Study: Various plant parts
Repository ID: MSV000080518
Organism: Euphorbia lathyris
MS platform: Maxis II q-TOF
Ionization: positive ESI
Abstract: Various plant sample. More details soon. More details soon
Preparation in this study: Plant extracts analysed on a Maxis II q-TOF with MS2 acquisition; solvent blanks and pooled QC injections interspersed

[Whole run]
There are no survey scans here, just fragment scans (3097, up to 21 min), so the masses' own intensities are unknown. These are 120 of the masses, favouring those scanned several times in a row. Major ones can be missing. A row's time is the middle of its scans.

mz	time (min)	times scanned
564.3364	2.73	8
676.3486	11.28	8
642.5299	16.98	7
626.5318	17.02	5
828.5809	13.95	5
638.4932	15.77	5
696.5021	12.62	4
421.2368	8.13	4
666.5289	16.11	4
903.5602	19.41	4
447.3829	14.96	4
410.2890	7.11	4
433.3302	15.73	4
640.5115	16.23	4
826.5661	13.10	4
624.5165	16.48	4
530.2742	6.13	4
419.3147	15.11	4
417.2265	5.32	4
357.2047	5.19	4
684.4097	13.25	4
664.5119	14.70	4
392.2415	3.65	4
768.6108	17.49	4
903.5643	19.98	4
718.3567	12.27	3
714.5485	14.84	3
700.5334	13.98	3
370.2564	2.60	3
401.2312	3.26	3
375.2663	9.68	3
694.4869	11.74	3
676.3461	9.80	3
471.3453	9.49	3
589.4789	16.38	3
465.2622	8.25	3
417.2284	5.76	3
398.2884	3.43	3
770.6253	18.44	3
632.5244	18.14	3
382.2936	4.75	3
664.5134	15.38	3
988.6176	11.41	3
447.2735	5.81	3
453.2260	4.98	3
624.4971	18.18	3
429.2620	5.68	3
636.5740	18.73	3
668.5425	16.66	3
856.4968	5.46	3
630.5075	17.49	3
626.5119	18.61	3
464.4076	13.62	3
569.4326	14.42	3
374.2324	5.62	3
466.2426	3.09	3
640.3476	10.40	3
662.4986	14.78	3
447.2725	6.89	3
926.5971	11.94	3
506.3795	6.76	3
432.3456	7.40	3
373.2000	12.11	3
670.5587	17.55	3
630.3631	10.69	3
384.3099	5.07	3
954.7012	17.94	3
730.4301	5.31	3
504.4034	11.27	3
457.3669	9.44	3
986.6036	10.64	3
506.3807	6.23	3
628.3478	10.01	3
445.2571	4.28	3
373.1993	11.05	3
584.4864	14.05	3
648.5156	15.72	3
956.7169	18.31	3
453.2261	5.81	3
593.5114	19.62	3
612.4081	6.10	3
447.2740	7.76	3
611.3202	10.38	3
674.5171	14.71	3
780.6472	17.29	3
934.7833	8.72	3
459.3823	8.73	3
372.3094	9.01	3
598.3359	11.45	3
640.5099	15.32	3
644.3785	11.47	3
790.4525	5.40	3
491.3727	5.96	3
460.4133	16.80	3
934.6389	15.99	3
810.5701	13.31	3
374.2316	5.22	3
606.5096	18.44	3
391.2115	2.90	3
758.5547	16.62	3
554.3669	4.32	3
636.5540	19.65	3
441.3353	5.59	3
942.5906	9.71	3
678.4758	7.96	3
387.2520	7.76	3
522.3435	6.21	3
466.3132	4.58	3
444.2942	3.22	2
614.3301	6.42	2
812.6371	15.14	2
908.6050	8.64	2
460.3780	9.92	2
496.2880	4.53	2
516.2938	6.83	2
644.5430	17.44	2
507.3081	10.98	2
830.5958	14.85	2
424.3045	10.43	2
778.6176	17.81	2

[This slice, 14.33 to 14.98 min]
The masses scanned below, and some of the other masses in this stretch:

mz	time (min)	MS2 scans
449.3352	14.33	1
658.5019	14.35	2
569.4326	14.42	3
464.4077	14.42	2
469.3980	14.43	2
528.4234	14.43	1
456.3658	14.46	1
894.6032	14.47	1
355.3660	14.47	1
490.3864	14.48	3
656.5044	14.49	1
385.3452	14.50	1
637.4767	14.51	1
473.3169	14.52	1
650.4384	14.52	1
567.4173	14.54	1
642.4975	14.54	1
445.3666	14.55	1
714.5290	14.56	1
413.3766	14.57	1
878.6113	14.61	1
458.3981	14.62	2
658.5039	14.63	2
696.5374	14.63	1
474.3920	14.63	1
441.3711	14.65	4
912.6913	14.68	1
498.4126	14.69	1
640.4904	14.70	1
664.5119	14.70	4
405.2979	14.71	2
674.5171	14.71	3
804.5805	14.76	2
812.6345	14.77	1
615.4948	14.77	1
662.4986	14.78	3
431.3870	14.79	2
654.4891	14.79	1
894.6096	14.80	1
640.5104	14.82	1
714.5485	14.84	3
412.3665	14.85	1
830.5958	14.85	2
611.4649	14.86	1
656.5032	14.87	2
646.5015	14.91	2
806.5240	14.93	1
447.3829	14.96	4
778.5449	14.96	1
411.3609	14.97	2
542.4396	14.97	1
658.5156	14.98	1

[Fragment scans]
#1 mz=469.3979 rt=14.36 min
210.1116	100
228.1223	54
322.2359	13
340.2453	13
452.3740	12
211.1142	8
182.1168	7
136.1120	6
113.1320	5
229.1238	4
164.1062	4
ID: Best ion formula, uncertain: C27H53N2O4+.
Peak assignments:
- 340.2453 C19H34NO4+ loss of C8H19N
- 228.1223 C11H18NO4+
- 210.1116 C11H16NO3+
- 182.1168 C10H16NO2+
- 164.1062 C10H14NO+
- 136.1120 C9H14N+
- 113.1320 C8H17+

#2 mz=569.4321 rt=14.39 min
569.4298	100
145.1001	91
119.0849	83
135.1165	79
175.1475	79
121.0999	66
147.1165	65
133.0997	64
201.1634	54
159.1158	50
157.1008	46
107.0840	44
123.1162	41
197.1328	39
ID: C40H56O2, [M+H]+: Zeaxanthin or an isomer (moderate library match). CC(C=CC=C(C)C=CC1=C(C)CC(O)CC1(C)C)=CC=CC=C(C)C=CC=C(C)C=CC1=C(C)CC(O)CC1(C)C. Belongs to Lipids and lipid-like molecules > Prenol lipids.
Peak assignments:
- 569.4298 precursor
- 201.1634 C15H21+
- 175.1475 C13H19+
- 159.1158 C12H15+
- 157.1008 C12H13+
- 147.1165 C11H15+
- 145.1001 C11H13+
- 135.1165 C10H15+
- 119.0849 C9H11+
- 107.0840 C8H11+

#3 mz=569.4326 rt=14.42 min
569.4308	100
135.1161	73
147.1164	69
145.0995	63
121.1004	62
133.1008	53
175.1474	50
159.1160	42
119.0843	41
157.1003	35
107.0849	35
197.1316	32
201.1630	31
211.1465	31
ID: Formula C40H56O2, ion [M+H]+. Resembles Zeaxanthin (CC(C=CC=C(C)C=CC1=C(C)CC(O)CC1(C)C)=CC=CC=C(C)C=CC=C(C)C=CC1=C(C)CC(O)CC1(C)C) but not peak for peak; possibly an isomer. Alternative with the same formula: Lutein (CC(C=CC=C(C)C=CC1=C(C)CC(O)CC1(C)C)=CC=CC=C(C)C=CC=C(C)C=CC1C(C)=CC(O)CC1(C)C). (Lipids and lipid-like molecules > Prenol lipids).
Peak assignments:
- 569.4308 precursor
- 211.1465 C16H19+
- 201.1630 C15H21+
- 197.1316 C15H17+
- 175.1474 C13H19+
- 159.1160 C12H15+
- 157.1003 C12H13+
- 147.1164 C11H15+
- 145.0995 C11H13+
- 135.1161 C10H15+
- 119.0843 C9H11+
- 107.0849 C8H11+

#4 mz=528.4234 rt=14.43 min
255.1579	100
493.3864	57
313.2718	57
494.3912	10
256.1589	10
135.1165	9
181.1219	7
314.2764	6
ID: The ion is C30H58NO6+. Class: Glycerolipids.
Peak assignments:
- 493.3864 C30H53O5+ loss of H2O + NH3
- 313.2718 C19H37O3+
- 255.1579 C14H23O4+
- 181.1219 C11H17O2+
- 135.1165 C10H15+

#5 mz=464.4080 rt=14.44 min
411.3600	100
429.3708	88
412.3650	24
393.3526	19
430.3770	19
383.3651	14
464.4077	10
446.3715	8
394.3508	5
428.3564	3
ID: Ion C29H54NO3+, likely [M+NH4]+ of C29H50O3; structure open.
Peak assignments:
- 464.4077 precursor
- 429.3708 C29H49O2+ loss of H2O + NH3
- 411.3600 C29H47O+ loss of 2 H2O + NH3
- 383.3651 C28H47+

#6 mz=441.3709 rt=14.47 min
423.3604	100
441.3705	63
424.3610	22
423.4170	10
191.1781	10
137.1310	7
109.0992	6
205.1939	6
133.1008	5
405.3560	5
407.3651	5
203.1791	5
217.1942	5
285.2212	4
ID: The ion is C30H49O2+.
Peak assignments:
- 441.3705 precursor
- 423.3604 C30H47O+ loss of H2O
- 285.2212 C20H29O+ loss of C10H20O
- 217.1942 C16H25+
- 205.1939 C15H25+
- 203.1791 C15H23+
- 191.1781 C14H23+
- 137.1310 C10H17+

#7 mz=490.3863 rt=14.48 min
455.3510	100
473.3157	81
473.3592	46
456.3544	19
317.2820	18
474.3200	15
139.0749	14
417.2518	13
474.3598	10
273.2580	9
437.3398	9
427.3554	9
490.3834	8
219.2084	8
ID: Ion C30H52NO4+, likely [M+NH4]+ of C30H48O4; structure open.
Peak assignments:
- 490.3834 precursor
- 473.3592 C30H49O4+ loss of NH3
- 455.3510 C30H47O3+ loss of H2O + NH3
- 437.3398 C30H45O2+ loss of 2 H2O + NH3
- 427.3554 C29H47O2+ loss of CH5NO2
- 317.2820 C22H37O+ loss of C8H15NO3
- 219.2084 C16H27+
- 139.0749 C8H11O2+

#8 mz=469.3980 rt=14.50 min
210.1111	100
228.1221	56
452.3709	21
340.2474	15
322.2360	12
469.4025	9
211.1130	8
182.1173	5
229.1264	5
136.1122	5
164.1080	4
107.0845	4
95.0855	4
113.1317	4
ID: Best ion formula, uncertain: C27H53N2O4+.
Peak assignments:
- 469.4025 precursor
- 452.3709 C27H50NO4+ loss of NH3
- 340.2474 C19H34NO4+ loss of C8H19N
- 228.1221 C11H18NO4+
- 210.1111 C11H16NO3+
- 182.1173 C10H16NO2+
- 136.1122 C9H14N+

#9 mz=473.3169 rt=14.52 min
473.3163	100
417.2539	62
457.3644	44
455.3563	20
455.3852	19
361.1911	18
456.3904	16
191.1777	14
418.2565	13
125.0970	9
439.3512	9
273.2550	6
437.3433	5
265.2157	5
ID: Neutral losses: C4H8 to 417.2539. No confident formula. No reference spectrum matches.

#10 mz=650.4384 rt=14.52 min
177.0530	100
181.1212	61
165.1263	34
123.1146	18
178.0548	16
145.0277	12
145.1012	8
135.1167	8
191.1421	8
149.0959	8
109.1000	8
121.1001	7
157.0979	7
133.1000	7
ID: Best ion formula, uncertain: C40H60NO6+.
Peak assignments:
- 191.1421 C13H19O+
- 181.1212 C11H17O2+
- 177.0530 C10H9O3+
- 165.1263 C11H17O+
- 149.0959 C10H13O+
- 145.1012 C11H13+
- 145.0277 C9H5O2+
- 135.1167 C10H15+
- 109.1000 C8H13+

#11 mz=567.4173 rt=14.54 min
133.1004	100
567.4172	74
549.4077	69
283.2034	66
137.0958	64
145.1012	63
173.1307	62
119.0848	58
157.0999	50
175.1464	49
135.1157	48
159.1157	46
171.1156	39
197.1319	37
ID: Ion C40H55O2+, likely [M+H]+ of C40H54O2; structure open. Class: Prenol lipids.
Peak assignments:
- 567.4172 precursor
- 549.4077 C40H53O+ loss of H2O
- 283.2034 C20H27O+
- 197.1319 C15H17+
- 175.1464 C13H19+
- 173.1307 C13H17+
- 171.1156 C13H15+
- 159.1157 C12H15+
- 157.0999 C12H13+
- 145.1012 C11H13+
- 137.0958 C9H13O+
- 135.1157 C10H15+
- 119.0848 C9H11+

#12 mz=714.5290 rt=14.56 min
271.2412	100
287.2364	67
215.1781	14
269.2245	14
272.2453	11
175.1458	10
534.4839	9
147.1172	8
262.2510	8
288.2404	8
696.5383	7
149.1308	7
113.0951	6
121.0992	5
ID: Ion C43H72NO7+, likely [M+NH4]+ of C43H68O7; structure open. Class: Prenol lipids.
Peak assignments:
- 534.4839 C34H64NO3+ loss of C9H8O4
- 287.2364 C20H31O+
- 271.2412 C20H31+
- 269.2245 C20H29+
- 262.2510 C18H32N+
- 215.1781 C16H23+
- 113.0951 C7H13O+

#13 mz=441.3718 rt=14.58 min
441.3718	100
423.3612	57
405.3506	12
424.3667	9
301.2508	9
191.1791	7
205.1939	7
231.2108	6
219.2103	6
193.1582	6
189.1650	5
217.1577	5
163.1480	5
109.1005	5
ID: The ion is C30H49O2+.
Peak assignments:
- 441.3718 precursor
- 423.3612 C30H47O+ loss of H2O
- 405.3506 C30H45+ loss of 2 H2O
- 301.2508 C21H33O+ loss of C9H16O
- 231.2108 C17H27+
- 219.2103 C16H27+
- 217.1577 C15H21O+
- 205.1939 C15H25+
- 193.1582 C13H21O+
- 191.1791 C14H23+
- 163.1480 C12H19+
- 109.1005 C8H13+

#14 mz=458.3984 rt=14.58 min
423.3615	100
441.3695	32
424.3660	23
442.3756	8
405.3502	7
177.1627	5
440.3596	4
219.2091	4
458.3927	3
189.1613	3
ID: The ion is C30H52NO2+.
Peak assignments:
- 458.3927 precursor
- 441.3695 C30H49O2+ loss of NH3
- 423.3615 C30H47O+ loss of H2O + NH3
- 405.3502 C30H45+ loss of 2 H2O + NH3
- 177.1627 C13H21+

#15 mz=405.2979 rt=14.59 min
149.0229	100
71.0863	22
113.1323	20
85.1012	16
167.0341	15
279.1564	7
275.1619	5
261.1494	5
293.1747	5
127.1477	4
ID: Tentatively 2-O-(6-methylheptyl) 1-O-nonyl benzene-1,2-dicarboxylate, CCCCCCCCCOC(=O)c1ccccc1C(=O)OCCCCCC(C)C or a related isomer (C25H40O4, [M+H]+). Class: Benzene and substituted derivatives.
Peak assignments:
- 293.1747 C17H25O4+ loss of C8H16
- 279.1564 C16H23O4+ loss of C9H18
- 275.1619 C17H23O3+ loss of C8H18O
- 149.0229 C8H5O3+
- 127.1477 C9H19+
- 113.1323 C8H17+
- 85.1012 C6H13+

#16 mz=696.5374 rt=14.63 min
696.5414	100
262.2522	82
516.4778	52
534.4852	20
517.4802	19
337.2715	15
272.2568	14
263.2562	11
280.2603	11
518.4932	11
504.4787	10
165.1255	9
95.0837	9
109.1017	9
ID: The ion is C40H74NO8+. Class: Sphingolipids.
Peak assignments:
- 696.5414 precursor
- 534.4852 C34H64NO3+ loss of C6H10O5
- 518.4932 C34H64NO2+ loss of C6H10O6
- 516.4778 C34H62NO2+ loss of C6H12O6
- 337.2715 C21H37O3+
- 280.2603 C18H34NO+
- 272.2568 C16H34NO2+
- 262.2522 C18H32N+
- 165.1255 C11H17O+

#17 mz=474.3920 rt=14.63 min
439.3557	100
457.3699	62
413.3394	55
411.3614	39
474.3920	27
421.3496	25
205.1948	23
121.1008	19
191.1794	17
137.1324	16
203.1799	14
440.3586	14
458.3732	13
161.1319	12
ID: Ion C30H52NO3+, likely [M+NH4]+ of C30H48O3; structure open.
Peak assignments:
- 474.3920 precursor
- 439.3557 C30H47O2+ loss of H2O + NH3
- 413.3394 C28H45O2+ loss of C2H7NO
- 411.3614 C29H47O+ loss of CH5NO2
- 205.1948 C15H25+
- 191.1794 C14H23+
- 137.1324 C10H17+

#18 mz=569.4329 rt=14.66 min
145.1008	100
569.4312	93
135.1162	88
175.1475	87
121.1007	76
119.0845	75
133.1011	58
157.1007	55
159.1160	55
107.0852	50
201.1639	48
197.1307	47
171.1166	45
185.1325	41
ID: Level 3: C40H56O2 | [M+H]+ | Zeaxanthin or isomer | CC(C=CC=C(C)C=CC1=C(C)CC(O)CC1(C)C)=CC=CC=C(C)C=CC=C(C)C=CC1=C(C)CC(O)CC1(C)C. (Lipids and lipid-like molecules > Prenol lipids).
Peak assignments:
- 569.4312 precursor
- 201.1639 C15H21+
- 197.1307 C15H17+
- 185.1325 C14H17+
- 175.1475 C13H19+
- 171.1166 C13H15+
- 159.1160 C12H15+
- 157.1007 C12H13+
- 145.1008 C11H13+
- 135.1162 C10H15+
- 119.0845 C9H11+
- 107.0852 C8H11+

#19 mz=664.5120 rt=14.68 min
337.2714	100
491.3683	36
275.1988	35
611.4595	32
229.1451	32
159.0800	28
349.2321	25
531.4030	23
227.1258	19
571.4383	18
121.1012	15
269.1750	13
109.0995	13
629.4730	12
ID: The ion is C39H70NO7+.
Peak assignments:
- 629.4730 C39H65O6+ loss of H2O + NH3
- 611.4595 C39H63O5+ loss of 2 H2O + NH3
- 531.4030 C33H55O5+ loss of C6H15NO2
- 491.3683 C30H51O5+ loss of C9H19NO2
- 337.2714 C21H37O3+
- 275.1988 C18H27O2+
- 269.1750 C18H23NO+•
- 229.1451 C15H19NO+•
- 227.1258 C12H19O4+
- 159.0800 C11H11O+
- 109.0995 C8H13+

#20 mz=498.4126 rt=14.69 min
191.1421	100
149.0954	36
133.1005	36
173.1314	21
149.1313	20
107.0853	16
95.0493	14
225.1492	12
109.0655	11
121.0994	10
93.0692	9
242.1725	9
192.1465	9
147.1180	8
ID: Tentative formulas, best first: C29H56NO5+ 0.76. Under C29H56NO5+: fragments: 242.1725 C13H24NO3+, 191.1421 C13H19O+, 173.1314 C13H17+, 149.0954 C10H13O+, 107.0853 C8H11+, 95.0493 C6H7O+, 93.0692 C7H9+. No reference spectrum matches.

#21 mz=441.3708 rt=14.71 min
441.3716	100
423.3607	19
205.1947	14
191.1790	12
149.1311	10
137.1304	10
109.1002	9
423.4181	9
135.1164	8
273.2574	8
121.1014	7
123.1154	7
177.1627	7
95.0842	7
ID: The ion is C30H49O2+.
Peak assignments:
- 441.3716 precursor
- 423.3607 C30H47O+ loss of H2O
- 273.2574 C20H33+ loss of C10H16O2
- 205.1947 C15H25+
- 191.1790 C14H23+
- 177.1627 C13H21+
- 135.1164 C10H15+
- 123.1154 C9H15+
- 109.1002 C8H13+
- 95.0842 C7H11+

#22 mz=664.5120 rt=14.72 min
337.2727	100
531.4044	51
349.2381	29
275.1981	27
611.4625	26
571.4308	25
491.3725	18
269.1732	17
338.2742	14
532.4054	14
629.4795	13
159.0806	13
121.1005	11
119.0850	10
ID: The ion is C39H70NO7+.
Peak assignments:
- 611.4625 C39H63O5+ loss of 2 H2O + NH3
- 571.4308 C36H59O5+
- 491.3725 C30H51O5+ loss of C9H19NO2
- 349.2381 C24H31NO+•
- 337.2727 C21H37O3+
- 275.1981 C18H27O2+
- 269.1732 C15H25O4+
- 119.0850 C9H11+

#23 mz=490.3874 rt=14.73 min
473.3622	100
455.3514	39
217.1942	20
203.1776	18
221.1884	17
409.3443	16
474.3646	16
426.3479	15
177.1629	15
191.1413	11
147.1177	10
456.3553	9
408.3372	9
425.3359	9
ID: The ion is C30H52NO4+.
Peak assignments:
- 473.3622 C30H49O4+ loss of NH3
- 455.3514 C30H47O3+ loss of H2O + NH3
- 426.3479 C29H46O2+•
- 409.3443 C29H45O+
- 221.1884 C15H25O+
- 217.1942 C16H25+
- 203.1776 C15H23+
- 191.1413 C13H19O+
- 177.1629 C13H21+

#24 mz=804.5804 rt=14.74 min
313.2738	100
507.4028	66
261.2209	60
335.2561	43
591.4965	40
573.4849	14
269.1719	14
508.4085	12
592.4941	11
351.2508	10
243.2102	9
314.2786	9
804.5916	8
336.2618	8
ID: No confident formula. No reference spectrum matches.

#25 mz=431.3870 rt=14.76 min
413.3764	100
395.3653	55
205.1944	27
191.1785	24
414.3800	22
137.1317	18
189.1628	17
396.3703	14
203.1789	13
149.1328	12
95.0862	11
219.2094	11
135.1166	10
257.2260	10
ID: Ion C29H51O2+, likely [M+H]+ of C29H50O2; structure open.
Peak assignments:
- 413.3764 C29H49O+ loss of H2O
- 395.3653 C29H47+ loss of 2 H2O
- 257.2260 C19H29+ loss of C10H22O2
- 219.2094 C16H27+
- 205.1944 C15H25+
- 203.1789 C15H23+
- 191.1785 C14H23+
- 189.1628 C14H21+
- 137.1317 C10H17+
- 135.1166 C10H15+

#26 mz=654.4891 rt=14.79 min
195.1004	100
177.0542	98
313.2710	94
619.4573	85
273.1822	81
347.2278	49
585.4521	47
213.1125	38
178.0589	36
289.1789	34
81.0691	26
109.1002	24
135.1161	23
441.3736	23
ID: Best ion formula, uncertain: C37H68NO8+. A better scan would help confirm this.
Peak assignments:
- 619.4573 C37H63O7+ loss of H2O + NH3
- 313.2710 C19H37O3+
- 289.1789 C18H25O3+
- 273.1822 C18H25O2+
- 213.1125 C14H15NO+•
- 195.1004 C11H15O3+
- 177.0542 C10H9O3+
- 135.1161 C10H15+
- 109.1002 C8H13+
- 81.0691 C6H9+

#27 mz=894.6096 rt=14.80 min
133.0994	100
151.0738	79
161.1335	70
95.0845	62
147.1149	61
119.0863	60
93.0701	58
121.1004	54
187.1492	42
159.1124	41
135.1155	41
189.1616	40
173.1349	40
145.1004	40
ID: By mass alone: 145.1004 C11H13+, 135.1155 C10H15+, 95.0845 C7H11+, 93.0701 C7H9+. No confident formula. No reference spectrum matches.

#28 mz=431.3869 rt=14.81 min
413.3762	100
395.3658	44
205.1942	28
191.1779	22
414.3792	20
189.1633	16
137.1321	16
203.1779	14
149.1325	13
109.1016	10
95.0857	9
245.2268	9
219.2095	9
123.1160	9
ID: Ion C29H51O2+, likely [M+H]+ of C29H50O2; structure open.
Peak assignments:
- 413.3762 C29H49O+ loss of H2O
- 395.3658 C29H47+ loss of 2 H2O
- 219.2095 C16H27+
- 205.1942 C15H25+
- 203.1779 C15H23+
- 191.1779 C14H23+
- 189.1633 C14H21+
- 137.1321 C10H17+
- 123.1160 C9H15+
- 109.1016 C8H13+
- 95.0857 C7H11+

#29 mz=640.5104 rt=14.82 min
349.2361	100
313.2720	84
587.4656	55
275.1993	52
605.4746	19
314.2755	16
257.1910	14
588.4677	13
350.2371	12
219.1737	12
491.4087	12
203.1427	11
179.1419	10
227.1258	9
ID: Best ion formula, uncertain: C37H70NO7+.
Peak assignments:
- 605.4746 C37H65O6+ loss of H2O + NH3
- 587.4656 C37H63O5+ loss of 2 H2O + NH3
- 491.4087 C31H55O4+ loss of C6H15NO3
- 349.2361 C21H33O4+
- 313.2720 C19H37O3+
- 275.1993 C18H27O2+
- 227.1258 C12H19O4+
- 219.1737 C15H23O+
- 203.1427 C14H19O+
- 179.1419 C12H19O+

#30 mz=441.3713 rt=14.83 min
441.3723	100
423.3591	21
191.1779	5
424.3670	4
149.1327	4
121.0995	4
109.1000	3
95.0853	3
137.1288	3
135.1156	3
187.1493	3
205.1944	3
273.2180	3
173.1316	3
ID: The ion is C30H49O2+.
Peak assignments:
- 441.3723 precursor
- 424.3670 C30H48O+•
- 423.3591 C30H47O+ loss of H2O
- 273.2180 C19H29O+ loss of C11H20O
- 205.1944 C15H25+
- 191.1779 C14H23+
- 173.1316 C13H17+
- 135.1156 C10H15+
- 109.1000 C8H13+
- 95.0853 C7H11+

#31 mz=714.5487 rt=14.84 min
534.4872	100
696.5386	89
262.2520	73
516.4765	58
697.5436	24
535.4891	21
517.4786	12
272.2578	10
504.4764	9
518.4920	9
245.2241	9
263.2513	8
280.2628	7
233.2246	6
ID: Ion C40H76NO9+, likely [M+H]+ of C40H75NO9; structure open. Class: Sphingolipids.
Peak assignments:
- 696.5386 C40H74NO8+ loss of H2O
- 534.4872 C34H64NO3+ loss of C6H12O6
- 518.4920 C34H64NO2+ loss of C6H12O7
- 516.4765 C34H62NO2+ loss of C6H14O7
- 504.4764 C33H62NO2+
- 280.2628 C18H34NO+
- 272.2578 C16H34NO2+
- 262.2520 C18H32N+
- 245.2241 C18H29+
- 233.2246 C17H29+

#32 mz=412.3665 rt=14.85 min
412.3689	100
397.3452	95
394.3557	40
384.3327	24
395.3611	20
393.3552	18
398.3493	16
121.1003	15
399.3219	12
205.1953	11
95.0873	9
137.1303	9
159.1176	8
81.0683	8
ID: Neutral losses: H2O to 394.3557. No confident formula. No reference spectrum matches.

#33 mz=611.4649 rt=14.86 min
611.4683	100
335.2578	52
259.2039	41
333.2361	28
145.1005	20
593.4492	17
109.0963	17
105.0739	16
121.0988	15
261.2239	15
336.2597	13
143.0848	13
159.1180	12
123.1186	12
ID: By mass alone: 145.1005 C11H13+, 143.0848 C11H11+. No confident formula. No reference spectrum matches.

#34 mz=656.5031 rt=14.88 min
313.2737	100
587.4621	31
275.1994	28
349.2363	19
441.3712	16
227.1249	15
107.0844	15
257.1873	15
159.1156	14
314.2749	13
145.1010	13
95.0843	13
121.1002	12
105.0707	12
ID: Best ion formula, uncertain: C37H70NO8+. A better scan would help confirm this.
Peak assignments:
- 349.2363 C21H33O4+
- 313.2737 C19H37O3+
- 275.1994 C18H27O2+
- 257.1873 C18H25O+
- 159.1156 C12H15+
- 145.1010 C11H13+
- 107.0844 C8H11+
- 95.0843 C7H11+

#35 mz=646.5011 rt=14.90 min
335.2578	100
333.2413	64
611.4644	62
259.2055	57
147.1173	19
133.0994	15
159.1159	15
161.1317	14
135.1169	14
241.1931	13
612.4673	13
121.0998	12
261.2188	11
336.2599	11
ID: Best ion formula, uncertain: C39H68NO6+.
Peak assignments:
- 611.4644 C39H63O5+ loss of H2O + NH3
- 335.2578 C21H35O3+
- 333.2413 C21H33O3+
- 261.2188 C18H29O+
- 259.2055 C18H27O+
- 241.1931 C18H25+
- 159.1159 C12H15+
- 135.1169 C10H15+

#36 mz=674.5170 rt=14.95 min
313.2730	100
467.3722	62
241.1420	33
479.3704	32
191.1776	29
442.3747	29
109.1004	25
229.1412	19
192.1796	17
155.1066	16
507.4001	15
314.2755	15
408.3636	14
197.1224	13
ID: By mass alone: 155.1066 C9H15O2+, 109.1004 C8H13+. No confident formula. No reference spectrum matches.

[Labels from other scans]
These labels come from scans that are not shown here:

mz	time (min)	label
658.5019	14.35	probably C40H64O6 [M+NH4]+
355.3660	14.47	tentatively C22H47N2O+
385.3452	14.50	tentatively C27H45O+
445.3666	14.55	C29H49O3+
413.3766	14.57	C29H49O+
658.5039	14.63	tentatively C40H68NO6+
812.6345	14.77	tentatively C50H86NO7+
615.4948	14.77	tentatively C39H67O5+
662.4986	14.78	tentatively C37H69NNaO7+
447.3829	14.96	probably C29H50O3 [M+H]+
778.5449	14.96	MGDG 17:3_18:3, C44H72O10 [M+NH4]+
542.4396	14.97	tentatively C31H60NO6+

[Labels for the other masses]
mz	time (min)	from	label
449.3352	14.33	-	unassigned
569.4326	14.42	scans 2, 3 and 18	tentatively Zeaxanthin or an isomer, C40H56O2 [M+H]+
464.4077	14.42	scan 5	probably C29H50O3 [M+NH4]+
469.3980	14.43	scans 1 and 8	tentatively C27H53N2O4+
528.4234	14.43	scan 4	C30H58NO6+
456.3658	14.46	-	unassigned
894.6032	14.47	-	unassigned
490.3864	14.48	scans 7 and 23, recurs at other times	probably C30H48O4 [M+NH4]+ (perhaps background, or a peak's tail)
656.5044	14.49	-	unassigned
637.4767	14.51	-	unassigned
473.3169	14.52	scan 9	unassigned
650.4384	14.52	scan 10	tentatively C40H60NO6+
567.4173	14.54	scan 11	probably C40H54O2 [M+H]+
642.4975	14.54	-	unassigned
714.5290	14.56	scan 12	probably C43H68O7 [M+NH4]+
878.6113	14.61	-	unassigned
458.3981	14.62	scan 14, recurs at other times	C30H52NO2+ (perhaps background, or a peak's tail)
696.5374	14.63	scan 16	C40H74NO8+
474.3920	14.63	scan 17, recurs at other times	probably C30H48O3 [M+NH4]+ (perhaps background, or a peak's tail)
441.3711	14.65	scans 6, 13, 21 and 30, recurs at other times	C30H49O2+ (perhaps background, or a peak's tail)
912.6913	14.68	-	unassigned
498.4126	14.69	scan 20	unassigned
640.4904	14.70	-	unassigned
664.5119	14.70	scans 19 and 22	C39H70NO7+
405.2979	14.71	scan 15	tentatively 2-O-(6-methylheptyl) 1-O-nonyl benzene-1,2-dicarboxylate or an isomer, C25H40O4 [M+H]+, usually a lab contaminant
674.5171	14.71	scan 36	unassigned
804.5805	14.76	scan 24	unassigned
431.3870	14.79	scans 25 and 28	probably C29H50O2 [M+H]+
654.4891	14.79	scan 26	tentatively C37H68NO8+
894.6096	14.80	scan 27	unassigned
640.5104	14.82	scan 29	tentatively C37H70NO7+
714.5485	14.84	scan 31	probably C40H75NO9 [M+H]+
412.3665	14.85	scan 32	unassigned
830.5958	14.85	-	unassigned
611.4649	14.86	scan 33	unassigned
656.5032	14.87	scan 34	tentatively C37H70NO8+
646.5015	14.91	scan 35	tentatively C39H68NO6+
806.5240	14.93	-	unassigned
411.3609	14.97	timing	probably [M+H-2H2O]+ of the molecule that gives 447.3829 (C29H50O3)
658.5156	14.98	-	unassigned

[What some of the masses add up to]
- At 14.96 min, 2 masses probably come from one molecule, C29H50O3: 447.3829 [M+H]+ and 411.3609 [M+H-2H2O]+.